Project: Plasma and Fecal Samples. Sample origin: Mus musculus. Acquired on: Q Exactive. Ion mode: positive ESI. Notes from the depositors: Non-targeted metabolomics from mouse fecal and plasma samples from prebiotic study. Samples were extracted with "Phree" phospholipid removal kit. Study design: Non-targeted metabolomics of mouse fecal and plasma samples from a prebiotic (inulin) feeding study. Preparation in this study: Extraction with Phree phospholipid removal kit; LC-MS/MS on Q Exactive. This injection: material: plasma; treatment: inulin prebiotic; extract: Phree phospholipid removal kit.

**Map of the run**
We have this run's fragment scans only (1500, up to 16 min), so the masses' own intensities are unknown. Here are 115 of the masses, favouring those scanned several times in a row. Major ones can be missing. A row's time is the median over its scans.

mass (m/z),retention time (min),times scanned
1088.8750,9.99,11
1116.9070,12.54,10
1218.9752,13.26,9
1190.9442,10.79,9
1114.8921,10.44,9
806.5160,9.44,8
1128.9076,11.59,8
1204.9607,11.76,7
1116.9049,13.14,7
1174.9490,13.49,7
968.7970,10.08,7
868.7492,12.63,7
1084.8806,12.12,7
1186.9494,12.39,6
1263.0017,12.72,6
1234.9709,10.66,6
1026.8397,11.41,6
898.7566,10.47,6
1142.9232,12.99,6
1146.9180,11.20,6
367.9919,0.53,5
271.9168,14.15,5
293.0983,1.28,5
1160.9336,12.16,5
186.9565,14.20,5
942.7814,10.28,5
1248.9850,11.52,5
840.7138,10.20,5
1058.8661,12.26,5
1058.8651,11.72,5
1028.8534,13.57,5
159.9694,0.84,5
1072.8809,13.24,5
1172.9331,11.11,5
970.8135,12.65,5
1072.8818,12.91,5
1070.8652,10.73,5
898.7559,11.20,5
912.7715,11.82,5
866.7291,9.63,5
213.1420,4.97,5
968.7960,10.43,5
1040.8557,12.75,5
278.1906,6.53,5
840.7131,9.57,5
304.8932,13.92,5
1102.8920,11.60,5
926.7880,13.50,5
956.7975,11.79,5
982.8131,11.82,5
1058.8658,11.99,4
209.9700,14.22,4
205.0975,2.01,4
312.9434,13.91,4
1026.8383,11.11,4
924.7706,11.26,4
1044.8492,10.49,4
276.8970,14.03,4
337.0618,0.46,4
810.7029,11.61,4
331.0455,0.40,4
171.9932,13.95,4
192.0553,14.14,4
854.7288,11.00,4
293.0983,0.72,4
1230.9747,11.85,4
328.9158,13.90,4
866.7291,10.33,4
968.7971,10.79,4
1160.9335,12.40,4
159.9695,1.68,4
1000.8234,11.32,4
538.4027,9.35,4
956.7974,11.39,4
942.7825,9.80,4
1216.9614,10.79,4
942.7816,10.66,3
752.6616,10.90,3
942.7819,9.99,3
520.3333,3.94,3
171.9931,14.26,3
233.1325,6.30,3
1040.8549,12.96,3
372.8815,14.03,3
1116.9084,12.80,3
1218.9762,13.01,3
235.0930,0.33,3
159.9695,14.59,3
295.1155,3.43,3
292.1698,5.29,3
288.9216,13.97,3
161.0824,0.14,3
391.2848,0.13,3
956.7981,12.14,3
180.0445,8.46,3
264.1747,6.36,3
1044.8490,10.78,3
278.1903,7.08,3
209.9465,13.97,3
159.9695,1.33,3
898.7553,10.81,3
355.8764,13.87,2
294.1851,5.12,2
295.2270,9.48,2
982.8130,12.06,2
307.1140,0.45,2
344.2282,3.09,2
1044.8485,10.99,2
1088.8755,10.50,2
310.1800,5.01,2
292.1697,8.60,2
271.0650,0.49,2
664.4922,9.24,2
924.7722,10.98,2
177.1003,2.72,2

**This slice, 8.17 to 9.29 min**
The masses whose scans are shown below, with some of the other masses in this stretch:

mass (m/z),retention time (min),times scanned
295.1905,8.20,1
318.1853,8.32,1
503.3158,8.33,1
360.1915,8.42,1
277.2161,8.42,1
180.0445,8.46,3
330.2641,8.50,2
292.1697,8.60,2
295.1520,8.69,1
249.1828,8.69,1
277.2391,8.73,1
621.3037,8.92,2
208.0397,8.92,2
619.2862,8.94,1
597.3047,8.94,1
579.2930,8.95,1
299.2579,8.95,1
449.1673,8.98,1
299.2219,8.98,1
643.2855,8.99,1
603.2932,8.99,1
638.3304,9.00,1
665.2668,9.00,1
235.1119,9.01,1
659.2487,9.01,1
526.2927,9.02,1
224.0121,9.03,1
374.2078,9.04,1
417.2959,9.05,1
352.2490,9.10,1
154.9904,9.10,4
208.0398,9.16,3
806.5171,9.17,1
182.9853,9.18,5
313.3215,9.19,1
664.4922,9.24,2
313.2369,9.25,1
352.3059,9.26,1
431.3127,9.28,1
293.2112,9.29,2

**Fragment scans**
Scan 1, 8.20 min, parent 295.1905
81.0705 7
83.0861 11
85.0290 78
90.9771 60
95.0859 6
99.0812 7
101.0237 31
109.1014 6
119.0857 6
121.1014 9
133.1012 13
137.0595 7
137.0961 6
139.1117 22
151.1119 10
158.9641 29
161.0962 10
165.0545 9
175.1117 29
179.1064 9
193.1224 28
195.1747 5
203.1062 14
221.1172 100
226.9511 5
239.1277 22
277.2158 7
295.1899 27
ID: Ion formula C17H27O4+; adduct and structure open.
Assigned peaks:
- m/z 295.1899 C17H27O4+ precursor
- m/z 239.1277 C13H19O4+ loss of C4H8
- m/z 221.1172 C13H17O3+ loss of C4H10O
- m/z 195.1747 C13H23O+
- m/z 193.1224 C12H17O2+
- m/z 179.1064 C11H15O2+
- m/z 175.1117 C12H15O+
- m/z 165.0545 C9H9O3+
- m/z 161.0962 C11H13O+
- m/z 151.1119 C10H15O+
- m/z 139.1117 C9H15O+
- m/z 137.0961 C9H13O+
- m/z 137.0595 C8H9O2+
- m/z 133.1012 C10H13+
- m/z 121.1014 C9H13+
- m/z 119.0857 C9H11+
- m/z 109.1014 C8H13+
- m/z 101.0237 C4H5O3+
- m/z 99.0812 C6H11O+
- m/z 95.0859 C7H11+
- m/z 85.0290 C4H5O2+
- m/z 83.0861 C6H11+
- m/z 81.0705 C6H9+

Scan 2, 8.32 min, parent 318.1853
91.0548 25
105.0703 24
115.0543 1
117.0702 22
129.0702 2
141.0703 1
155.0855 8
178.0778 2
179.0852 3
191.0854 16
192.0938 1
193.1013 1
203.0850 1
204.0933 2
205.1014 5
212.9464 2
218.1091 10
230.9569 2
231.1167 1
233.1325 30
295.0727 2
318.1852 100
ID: Ion formula C22H24NO+; adduct and structure open. Class: Dibenzocycloheptenes.
Assigned peaks:
- m/z 318.1852 C22H24NO+ precursor
- m/z 233.1325 C18H17+ loss of C4H7NO
- m/z 218.1091 C17H14+•
- m/z 205.1014 C16H13+
- m/z 193.1013 C15H13+
- m/z 191.0854 C15H11+
- m/z 179.0852 C14H11+
- m/z 155.0855 C12H11+
- m/z 129.0702 C10H9+
- m/z 117.0702 C9H9+
- m/z 105.0703 C8H9+
- m/z 91.0548 C7H7+

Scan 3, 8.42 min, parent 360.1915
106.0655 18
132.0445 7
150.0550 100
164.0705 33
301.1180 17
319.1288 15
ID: Ion C19H26N3O4+, likely [M+NH4]+ of C19H22N2O4; structure open. Class: Benzene and substituted derivatives.
Chance of each structure for C19H22N2O4 [M+NH4]+:
- COC(=O)Nc1ccc(Cc2ccc(NC(=O)OC(C)C)cc2)cc1 (in silico) 21%
- CCCOC(=O)Nc1ccc(Cc2ccc(NC(=O)OC)cc2)cc1 5%
- none of these 74%
Assigned peaks:
- m/z 301.1180 C16H17N2O4+ loss of C3H9N
- m/z 164.0705 C9H10NO2+
- m/z 150.0550 C8H8NO2+
- m/z 132.0445 C8H6NO+
- m/z 106.0655 C7H8N+

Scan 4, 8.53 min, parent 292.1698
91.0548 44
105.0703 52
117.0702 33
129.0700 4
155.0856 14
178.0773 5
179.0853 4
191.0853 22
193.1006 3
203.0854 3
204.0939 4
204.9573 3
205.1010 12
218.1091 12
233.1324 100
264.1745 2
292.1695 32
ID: Ion formula C20H22NO+; adduct and structure open. Class: Dibenzocycloheptenes.
Assigned peaks:
- m/z 292.1695 C20H22NO+ precursor
- m/z 233.1324 C18H17+ loss of C2H5NO
- m/z 218.1091 C17H14+•
- m/z 205.1010 C16H13+ loss of C4H9NO
- m/z 191.0853 C15H11+
- m/z 155.0856 C12H11+
- m/z 129.0700 C10H9+
- m/z 117.0702 C9H9+
- m/z 105.0703 C8H9+
- m/z 91.0548 C7H7+

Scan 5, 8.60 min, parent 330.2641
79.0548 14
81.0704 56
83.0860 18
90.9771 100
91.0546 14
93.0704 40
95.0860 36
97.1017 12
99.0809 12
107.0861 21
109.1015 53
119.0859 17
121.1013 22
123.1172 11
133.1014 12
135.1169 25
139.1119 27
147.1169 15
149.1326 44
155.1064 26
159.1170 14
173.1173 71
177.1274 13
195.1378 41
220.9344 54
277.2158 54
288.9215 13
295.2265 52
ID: Ion C18H36NO4+, likely [M+NH4]+ of C18H32O4; structure open.
Assigned peaks:
- m/z 295.2265 C18H31O3+ loss of H2O + NH3
- m/z 277.2158 C18H29O2+ loss of 2 H2O + NH3
- m/z 177.1274 C12H17O+
- m/z 173.1173 C9H17O3+
- m/z 159.1170 C12H15+
- m/z 155.1064 C9H15O2+
- m/z 149.1326 C11H17+
- m/z 147.1169 C11H15+
- m/z 139.1119 C9H15O+
- m/z 135.1169 C10H15+
- m/z 133.1014 C10H13+
- m/z 123.1172 C9H15+
- m/z 121.1013 C9H13+
- m/z 119.0859 C9H11+
- m/z 109.1015 C8H13+
- m/z 107.0861 C8H11+
- m/z 99.0809 C6H11O+
- m/z 97.1017 C7H13+
- m/z 95.0860 C7H11+
- m/z 93.0704 C7H9+
- m/z 91.0546 C7H7+
- m/z 83.0860 C6H11+
- m/z 81.0704 C6H9+
- m/z 79.0548 C6H7+

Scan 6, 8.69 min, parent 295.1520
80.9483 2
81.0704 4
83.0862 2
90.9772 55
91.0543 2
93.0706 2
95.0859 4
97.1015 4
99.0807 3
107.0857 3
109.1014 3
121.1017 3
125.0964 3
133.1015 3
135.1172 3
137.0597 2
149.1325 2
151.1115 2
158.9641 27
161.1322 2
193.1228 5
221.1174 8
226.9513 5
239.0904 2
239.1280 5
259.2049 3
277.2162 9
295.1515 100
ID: Fragments with one fitting formula: 135.1172 C10H15+, 133.1015 C10H13+, 107.0857 C8H11+, 99.0807 C6H11O+, 97.1015 C7H13+, 95.0859 C7H11+, 81.0704 C6H9+.

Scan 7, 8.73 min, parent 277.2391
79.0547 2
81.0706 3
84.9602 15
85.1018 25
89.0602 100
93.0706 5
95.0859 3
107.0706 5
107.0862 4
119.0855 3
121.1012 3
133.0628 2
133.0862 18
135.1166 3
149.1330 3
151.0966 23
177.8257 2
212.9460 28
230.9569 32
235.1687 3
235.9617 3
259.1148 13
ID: Fragments with one fitting formula: 151.0966 C6H15O4+, 133.0862 C6H13O3+, 107.0706 C4H11O3+, 89.0602 C4H9O2+, 85.1018 C6H13+.

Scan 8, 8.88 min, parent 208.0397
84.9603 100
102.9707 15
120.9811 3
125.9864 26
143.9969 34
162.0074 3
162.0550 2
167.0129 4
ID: Reads as calcium adduct ion (CaC7H10N3O2+).

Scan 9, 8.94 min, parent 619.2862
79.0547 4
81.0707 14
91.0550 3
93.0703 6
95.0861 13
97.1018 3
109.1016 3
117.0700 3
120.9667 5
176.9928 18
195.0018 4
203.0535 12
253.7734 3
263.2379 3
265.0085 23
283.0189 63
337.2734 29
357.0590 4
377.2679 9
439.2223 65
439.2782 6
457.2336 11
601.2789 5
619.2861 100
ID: Tentatively the lipid LPI 18:2 (C27H49O12P, [M+Na]+).
Assigned peaks:
- m/z 619.2861 C27H49NaO12P+ precursor
- m/z 457.2336 C21H39NaO7P+
- m/z 439.2223 C21H37NaO6P+
- m/z 377.2679 C23H37O4+
- m/z 357.0590 C11H18O11P+
- m/z 337.2734 C21H37O3+
- m/z 283.0189 C6H13NaO9P+
- m/z 265.0085 C6H11NaO8P+
- m/z 263.2379 C18H31O+
- m/z 203.0535 C6H12NaO6+
- m/z 176.9928 C3H7NaO5P+
- m/z 117.0700 C9H9+
- m/z 109.1016 C8H13+
- m/z 97.1018 C7H13+
- m/z 95.0861 C7H11+
- m/z 93.0703 C7H9+
- m/z 91.0550 C7H7+
- m/z 81.0707 C6H9+
- m/z 79.0547 C6H7+

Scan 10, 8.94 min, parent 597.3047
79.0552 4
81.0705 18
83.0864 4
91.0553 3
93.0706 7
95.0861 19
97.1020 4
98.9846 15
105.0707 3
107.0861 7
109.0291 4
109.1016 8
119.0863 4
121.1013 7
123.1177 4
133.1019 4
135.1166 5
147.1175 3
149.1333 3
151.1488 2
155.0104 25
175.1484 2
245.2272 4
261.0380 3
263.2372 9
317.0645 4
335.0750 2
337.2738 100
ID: Elutes with scan 9, and together they fit one molecule, C27H49O12P, as [M+Na]+ there and [M+H]+ here. Tentatively the lipid LPI 18:2 (C27H49O12P, [M+H]+).
Assigned peaks:
- m/z 337.2738 C21H37O3+
- m/z 317.0645 C9H18O10P+
- m/z 263.2372 C18H31O+
- m/z 245.2272 C18H29+
- m/z 155.0104 C3H8O5P+
- m/z 135.1166 C10H15+
- m/z 133.1019 C10H13+
- m/z 123.1177 C9H15+
- m/z 121.1013 C9H13+
- m/z 119.0863 C9H11+
- m/z 109.1016 C8H13+
- m/z 107.0861 C8H11+
- m/z 98.9846 H4O4P+
- m/z 95.0861 C7H11+
- m/z 93.0706 C7H9+
- m/z 83.0864 C6H11+
- m/z 81.0705 C6H9+

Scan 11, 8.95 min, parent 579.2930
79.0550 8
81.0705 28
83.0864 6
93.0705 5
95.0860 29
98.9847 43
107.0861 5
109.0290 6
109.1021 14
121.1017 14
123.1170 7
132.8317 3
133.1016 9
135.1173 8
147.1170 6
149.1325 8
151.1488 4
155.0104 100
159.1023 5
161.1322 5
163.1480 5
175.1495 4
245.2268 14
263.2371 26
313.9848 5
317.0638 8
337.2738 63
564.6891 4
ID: Ion formula probably C27H48O11P+. Class: Glycerophospholipids.
Assigned peaks:
- m/z 337.2738 C21H37O3+
- m/z 317.0638 C9H18O10P+
- m/z 263.2371 C18H31O+
- m/z 245.2268 C18H29+
- m/z 163.1480 C12H19+
- m/z 161.1322 C12H17+
- m/z 159.1023 C8H15O3+
- m/z 155.0104 C3H8O5P+
- m/z 151.1488 C11H19+
- m/z 149.1325 C11H17+
- m/z 147.1170 C11H15+
- m/z 135.1173 C10H15+
- m/z 133.1016 C10H13+
- m/z 123.1170 C9H15+
- m/z 121.1017 C9H13+
- m/z 109.1021 C8H13+
- m/z 109.0290 C6H5O2+
- m/z 107.0861 C8H11+
- m/z 98.9847 H4O4P+
- m/z 95.0860 C7H11+
- m/z 93.0705 C7H9+
- m/z 83.0864 C6H11+
- m/z 81.0705 C6H9+
- m/z 79.0550 C6H7+

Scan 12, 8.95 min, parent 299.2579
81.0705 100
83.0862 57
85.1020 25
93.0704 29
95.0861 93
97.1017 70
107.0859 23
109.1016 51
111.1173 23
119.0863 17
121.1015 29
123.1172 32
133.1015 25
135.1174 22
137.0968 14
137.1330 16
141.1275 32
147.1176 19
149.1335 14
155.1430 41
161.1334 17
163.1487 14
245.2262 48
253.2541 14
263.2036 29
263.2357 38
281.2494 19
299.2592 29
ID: Ion C18H35O3+, likely [M+H]+ of C18H34O3; structure open.
Chance of each structure for C18H34O3 [M+H]+:
- FA 18:1+1O, CCCCCCCCC1OC1CCCCCCCC(=O)O 16%
- 10-Oxooctadecanoic acid, CCCCCCCCC(=O)CCCCCCCCC(=O)O 5%
- 12-Oxooctadecanoic acid, CCCCCCC(=O)CCCCCCCCCCC(=O)O 4%
- none of these 75%
Assigned peaks:
- m/z 299.2592 C18H35O3+ precursor
- m/z 245.2262 C18H29+ loss of 3 H2O
- m/z 163.1487 C12H19+
- m/z 161.1334 C12H17+
- m/z 155.1430 C10H19O+
- m/z 149.1335 C11H17+
- m/z 147.1176 C11H15+
- m/z 141.1275 C9H17O+
- m/z 137.1330 C10H17+
- m/z 137.0968 C9H13O+
- m/z 135.1174 C10H15+
- m/z 133.1015 C10H13+
- m/z 123.1172 C9H15+
- m/z 121.1015 C9H13+
- m/z 119.0863 C9H11+
- m/z 111.1173 C8H15+
- m/z 109.1016 C8H13+
- m/z 107.0859 C8H11+
- m/z 97.1017 C7H13+
- m/z 95.0861 C7H11+
- m/z 93.0704 C7H9+
- m/z 85.1020 C6H13+
- m/z 83.0862 C6H11+
- m/z 81.0705 C6H9+

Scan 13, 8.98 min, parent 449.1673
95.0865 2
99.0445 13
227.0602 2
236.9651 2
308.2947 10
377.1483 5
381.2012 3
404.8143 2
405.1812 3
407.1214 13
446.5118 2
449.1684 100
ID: Losses from the precursor: C3H6 to 407.1214. Fragments with one fitting formula: 99.0445 C5H7O2+.

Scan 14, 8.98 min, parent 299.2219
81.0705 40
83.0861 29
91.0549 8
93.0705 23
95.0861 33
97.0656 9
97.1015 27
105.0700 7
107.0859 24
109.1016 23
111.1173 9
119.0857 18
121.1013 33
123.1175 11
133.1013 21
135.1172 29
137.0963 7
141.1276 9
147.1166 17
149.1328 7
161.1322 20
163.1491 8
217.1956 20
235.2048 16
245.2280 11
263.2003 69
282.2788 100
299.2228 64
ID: Ion formula C17H31O4+; adduct and structure open.
Assigned peaks:
- m/z 299.2228 C17H31O4+ precursor
- m/z 263.2003 C17H27O2+ loss of 2 H2O
- m/z 217.1956 C16H25+
- m/z 163.1491 C12H19+
- m/z 161.1322 C12H17+
- m/z 149.1328 C11H17+
- m/z 147.1166 C11H15+
- m/z 141.1276 C9H17O+
- m/z 137.0963 C9H13O+
- m/z 135.1172 C10H15+
- m/z 133.1013 C10H13+
- m/z 123.1175 C9H15+
- m/z 121.1013 C9H13+
- m/z 119.0857 C9H11+
- m/z 111.1173 C8H15+
- m/z 109.1016 C8H13+
- m/z 107.0859 C8H11+
- m/z 105.0700 C8H9+
- m/z 97.1015 C7H13+
- m/z 97.0656 C6H9O+
- m/z 95.0861 C7H11+
- m/z 93.0705 C7H9+
- m/z 91.0549 C7H7+
- m/z 83.0861 C6H11+
- m/z 81.0705 C6H9+

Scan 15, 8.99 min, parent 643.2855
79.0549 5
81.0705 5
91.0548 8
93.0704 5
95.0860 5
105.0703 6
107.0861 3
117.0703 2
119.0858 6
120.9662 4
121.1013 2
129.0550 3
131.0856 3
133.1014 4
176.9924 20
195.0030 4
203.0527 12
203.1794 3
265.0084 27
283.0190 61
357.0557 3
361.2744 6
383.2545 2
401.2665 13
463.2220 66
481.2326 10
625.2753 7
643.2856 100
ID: Tentatively the lipid LPI 20:4 (C29H49O12P, [M+Na]+).
Assigned peaks:
- m/z 643.2856 C29H49NaO12P+ precursor
- m/z 625.2753 C29H47NaO11P+ loss of H2O
- m/z 481.2326 C23H39NaO7P+
- m/z 463.2220 C23H37NaO6P+
- m/z 361.2744 C23H37O3+
- m/z 357.0557 C9H19NaO11P+
- m/z 283.0190 C6H13NaO9P+
- m/z 265.0084 C6H11NaO8P+
- m/z 203.0527 C6H12NaO6+
- m/z 195.0030 C3H9NaO6P+
- m/z 176.9924 C3H7NaO5P+
- m/z 133.1014 C10H13+
- m/z 131.0856 C10H11+
- m/z 129.0550 C6H9O3+
- m/z 119.0858 C9H11+
- m/z 107.0861 C8H11+
- m/z 105.0703 C8H9+
- m/z 95.0860 C7H11+
- m/z 93.0704 C7H9+
- m/z 91.0548 C7H7+
- m/z 81.0705 C6H9+
- m/z 79.0549 C6H7+

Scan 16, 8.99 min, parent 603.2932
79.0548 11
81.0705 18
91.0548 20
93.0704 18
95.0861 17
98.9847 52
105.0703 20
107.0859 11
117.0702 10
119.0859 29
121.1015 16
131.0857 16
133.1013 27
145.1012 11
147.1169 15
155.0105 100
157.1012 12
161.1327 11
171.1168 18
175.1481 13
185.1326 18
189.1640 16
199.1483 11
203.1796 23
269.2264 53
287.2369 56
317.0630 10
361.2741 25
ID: Ion formula probably C29H48O11P+.
Assigned peaks:
- m/z 361.2741 C23H37O3+
- m/z 317.0630 C9H18O10P+
- m/z 287.2369 C20H31O+
- m/z 269.2264 C20H29+
- m/z 203.1796 C15H23+
- m/z 199.1483 C15H19+
- m/z 189.1640 C14H21+
- m/z 185.1326 C14H17+
- m/z 175.1481 C13H19+
- m/z 171.1168 C13H15+
- m/z 161.1327 C12H17+
- m/z 157.1012 C12H13+
- m/z 155.0105 C3H8O5P+
- m/z 147.1169 C11H15+
- m/z 145.1012 C11H13+
- m/z 133.1013 C10H13+
- m/z 131.0857 C10H11+
- m/z 121.1015 C9H13+
- m/z 119.0859 C9H11+
- m/z 117.0702 C9H9+
- m/z 107.0859 C8H11+
- m/z 105.0703 C8H9+
- m/z 98.9847 H4O4P+
- m/z 95.0861 C7H11+
- m/z 93.0704 C7H9+
- m/z 91.0548 C7H7+
- m/z 81.0705 C6H9+
- m/z 79.0548 C6H7+

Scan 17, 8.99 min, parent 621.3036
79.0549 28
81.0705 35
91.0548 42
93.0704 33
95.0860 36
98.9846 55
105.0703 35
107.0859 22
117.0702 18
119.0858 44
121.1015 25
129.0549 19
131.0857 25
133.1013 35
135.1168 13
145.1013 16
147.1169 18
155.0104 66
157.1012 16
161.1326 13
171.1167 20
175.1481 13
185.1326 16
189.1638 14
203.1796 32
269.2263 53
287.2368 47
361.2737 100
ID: Elutes with scan 15, and together they fit one molecule, C29H49O12P, as [M+Na]+ there and [M+H]+ here. Tentatively the lipid LPI 20:4 (C29H49O12P, [M+H]+).
Assigned peaks:
- m/z 361.2737 C23H37O3+
- m/z 287.2368 C20H31O+
- m/z 269.2263 C20H29+
- m/z 203.1796 C15H23+
- m/z 189.1638 C14H21+
- m/z 185.1326 C14H17+
- m/z 175.1481 C13H19+
- m/z 171.1167 C13H15+
- m/z 161.1326 C12H17+
- m/z 157.1012 C12H13+
- m/z 155.0104 C3H8O5P+
- m/z 147.1169 C11H15+
- m/z 145.1013 C11H13+
- m/z 135.1168 C10H15+
- m/z 133.1013 C10H13+
- m/z 131.0857 C10H11+
- m/z 129.0549 C6H9O3+
- m/z 121.1015 C9H13+
- m/z 119.0858 C9H11+
- m/z 117.0702 C9H9+
- m/z 107.0859 C8H11+
- m/z 105.0703 C8H9+
- m/z 98.9846 H4O4P+
- m/z 95.0860 C7H11+
- m/z 93.0704 C7H9+
- m/z 91.0548 C7H7+
- m/z 81.0705 C6H9+
- m/z 79.0549 C6H7+

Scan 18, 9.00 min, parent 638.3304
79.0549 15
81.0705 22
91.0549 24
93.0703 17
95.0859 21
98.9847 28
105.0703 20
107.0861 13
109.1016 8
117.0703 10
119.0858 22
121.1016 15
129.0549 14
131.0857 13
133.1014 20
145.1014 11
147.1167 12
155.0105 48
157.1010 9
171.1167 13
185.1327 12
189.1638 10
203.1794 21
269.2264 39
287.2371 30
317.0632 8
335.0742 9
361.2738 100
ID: Comes out with scan 15, and the two masses fit one molecule, C29H49O12P, as [M+Na]+ there and [M+NH4]+ here. Tentatively the lipid LPI 20:4 (C29H49O12P, [M+NH4]+).
Assigned peaks:
- m/z 361.2738 C23H37O3+
- m/z 335.0742 C9H20O11P+
- m/z 317.0632 C9H18O10P+
- m/z 287.2371 C20H31O+
- m/z 269.2264 C20H29+
- m/z 203.1794 C15H23+
- m/z 189.1638 C14H21+
- m/z 185.1327 C14H17+
- m/z 171.1167 C13H15+
- m/z 157.1010 C12H13+
- m/z 155.0105 C3H8O5P+
- m/z 147.1167 C11H15+
- m/z 145.1014 C11H13+
- m/z 133.1014 C10H13+
- m/z 131.0857 C10H11+
- m/z 129.0549 C6H9O3+
- m/z 121.1016 C9H13+
- m/z 119.0858 C9H11+
- m/z 117.0703 C9H9+
- m/z 109.1016 C8H13+
- m/z 107.0861 C8H11+
- m/z 105.0703 C8H9+
- m/z 98.9847 H4O4P+
- m/z 95.0859 C7H11+
- m/z 93.0703 C7H9+
- m/z 91.0549 C7H7+
- m/z 81.0705 C6H9+
- m/z 79.0549 C6H7+

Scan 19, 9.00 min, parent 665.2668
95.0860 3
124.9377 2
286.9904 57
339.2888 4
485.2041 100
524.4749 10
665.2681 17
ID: Comes out with scan 15, and together they fit one molecule, C29H49O12P, as [M+Na]+ there and [M+2Na-H]+ here. Going by this scan only: Losses from the precursor: C6H12O6 to 485.2041. Ranked ion formulas (unconfirmed): C30H41N4O13+ 0.10.

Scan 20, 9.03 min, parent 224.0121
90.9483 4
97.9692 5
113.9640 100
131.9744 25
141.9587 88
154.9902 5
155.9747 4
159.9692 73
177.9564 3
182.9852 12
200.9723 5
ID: Likely inorganic or metal-containing ion.

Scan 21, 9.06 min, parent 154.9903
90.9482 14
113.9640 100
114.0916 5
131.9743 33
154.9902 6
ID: Likely inorganic or metal-containing ion.

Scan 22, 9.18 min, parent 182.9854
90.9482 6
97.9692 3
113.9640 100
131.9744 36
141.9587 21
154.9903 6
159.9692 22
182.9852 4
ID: Likely inorganic or metal-containing ion.

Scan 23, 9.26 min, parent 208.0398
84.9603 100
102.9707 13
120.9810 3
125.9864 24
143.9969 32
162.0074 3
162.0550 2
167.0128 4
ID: Reads as calcium adduct ion (CaC7H10N3O2+).

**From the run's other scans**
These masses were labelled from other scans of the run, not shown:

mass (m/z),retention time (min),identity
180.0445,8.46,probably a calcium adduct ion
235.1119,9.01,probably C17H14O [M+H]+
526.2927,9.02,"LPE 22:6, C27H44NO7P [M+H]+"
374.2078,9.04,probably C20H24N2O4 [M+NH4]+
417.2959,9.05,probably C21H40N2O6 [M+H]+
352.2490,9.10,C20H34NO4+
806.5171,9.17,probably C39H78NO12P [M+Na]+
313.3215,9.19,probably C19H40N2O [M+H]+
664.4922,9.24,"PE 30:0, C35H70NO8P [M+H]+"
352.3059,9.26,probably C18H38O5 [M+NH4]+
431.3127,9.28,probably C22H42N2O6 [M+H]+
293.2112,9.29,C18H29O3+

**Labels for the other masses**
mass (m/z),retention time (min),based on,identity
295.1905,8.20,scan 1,C17H27O4+
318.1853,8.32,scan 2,C22H24NO+
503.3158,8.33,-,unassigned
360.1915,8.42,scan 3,probably C19H22N2O4 [M+NH4]+
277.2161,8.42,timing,probably [M+H-2H2O]+ of the molecule that gives 330.2641 (C18H32O4)
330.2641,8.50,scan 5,probably C18H32O4 [M+NH4]+
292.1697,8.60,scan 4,C20H22NO+
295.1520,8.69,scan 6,unassigned
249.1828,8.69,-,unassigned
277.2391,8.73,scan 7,unassigned
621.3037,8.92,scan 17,"tentatively LPI 20:4, C29H49O12P [M+H]+"
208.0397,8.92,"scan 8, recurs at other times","probably a calcium adduct ion (perhaps background, or a peak's tail)"
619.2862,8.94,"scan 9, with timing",probably [M+Na]+ of the molecule that gives 597.3047 (tentatively LPI 18:2)
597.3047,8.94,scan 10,"tentatively LPI 18:2, C27H49O12P [M+H]+"
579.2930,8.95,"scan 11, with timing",probably [M+H-H2O]+ of the molecule that gives 597.3047 (tentatively LPI 18:2)
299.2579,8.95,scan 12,probably C18H34O3 [M+H]+
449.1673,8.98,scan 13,unassigned
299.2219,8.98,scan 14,C17H31O4+
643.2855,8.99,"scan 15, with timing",probably [M+Na]+ of the molecule that gives 621.3037 (tentatively LPI 20:4)
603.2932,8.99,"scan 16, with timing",probably [M+H-H2O]+ of the molecule that gives 621.3037 (tentatively LPI 20:4)
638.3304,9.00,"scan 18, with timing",probably [M+NH4]+ of the molecule that gives 621.3037 (tentatively LPI 20:4)
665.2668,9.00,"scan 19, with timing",probably [M+2Na-H]+ of the molecule that gives 621.3037 (tentatively LPI 20:4)
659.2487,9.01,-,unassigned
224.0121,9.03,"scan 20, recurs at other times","probably an inorganic or metal-containing ion (perhaps background, or a peak's tail)"
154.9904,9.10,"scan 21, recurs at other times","probably an inorganic or metal-containing ion (perhaps background, or a peak's tail)"
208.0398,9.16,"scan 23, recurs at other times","probably a calcium adduct ion (perhaps background, or a peak's tail)"
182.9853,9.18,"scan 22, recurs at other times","probably an inorganic or metal-containing ion (perhaps background, or a peak's tail)"
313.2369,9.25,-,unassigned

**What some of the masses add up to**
- At 8.50 min, 2 masses probably come from one molecule, C18H32O4: 330.2641 [M+NH4]+ and 277.2161 [M+H-2H2O]+.
- At 8.92 min, 5 masses probably come from one molecule, tentatively LPI 20:4 (C29H49O12P): 621.3037 [M+H]+, 643.2855 [M+Na]+, 638.3304 [M+NH4]+, 603.2932 [M+H-H2O]+ and 665.2668 [M+2Na-H]+.
- At 8.94 min, 3 masses probably come from one molecule, tentatively LPI 18:2 (C27H49O12P): 597.3047 [M+H]+, 619.2862 [M+Na]+ and 579.2930 [M+H-H2O]+.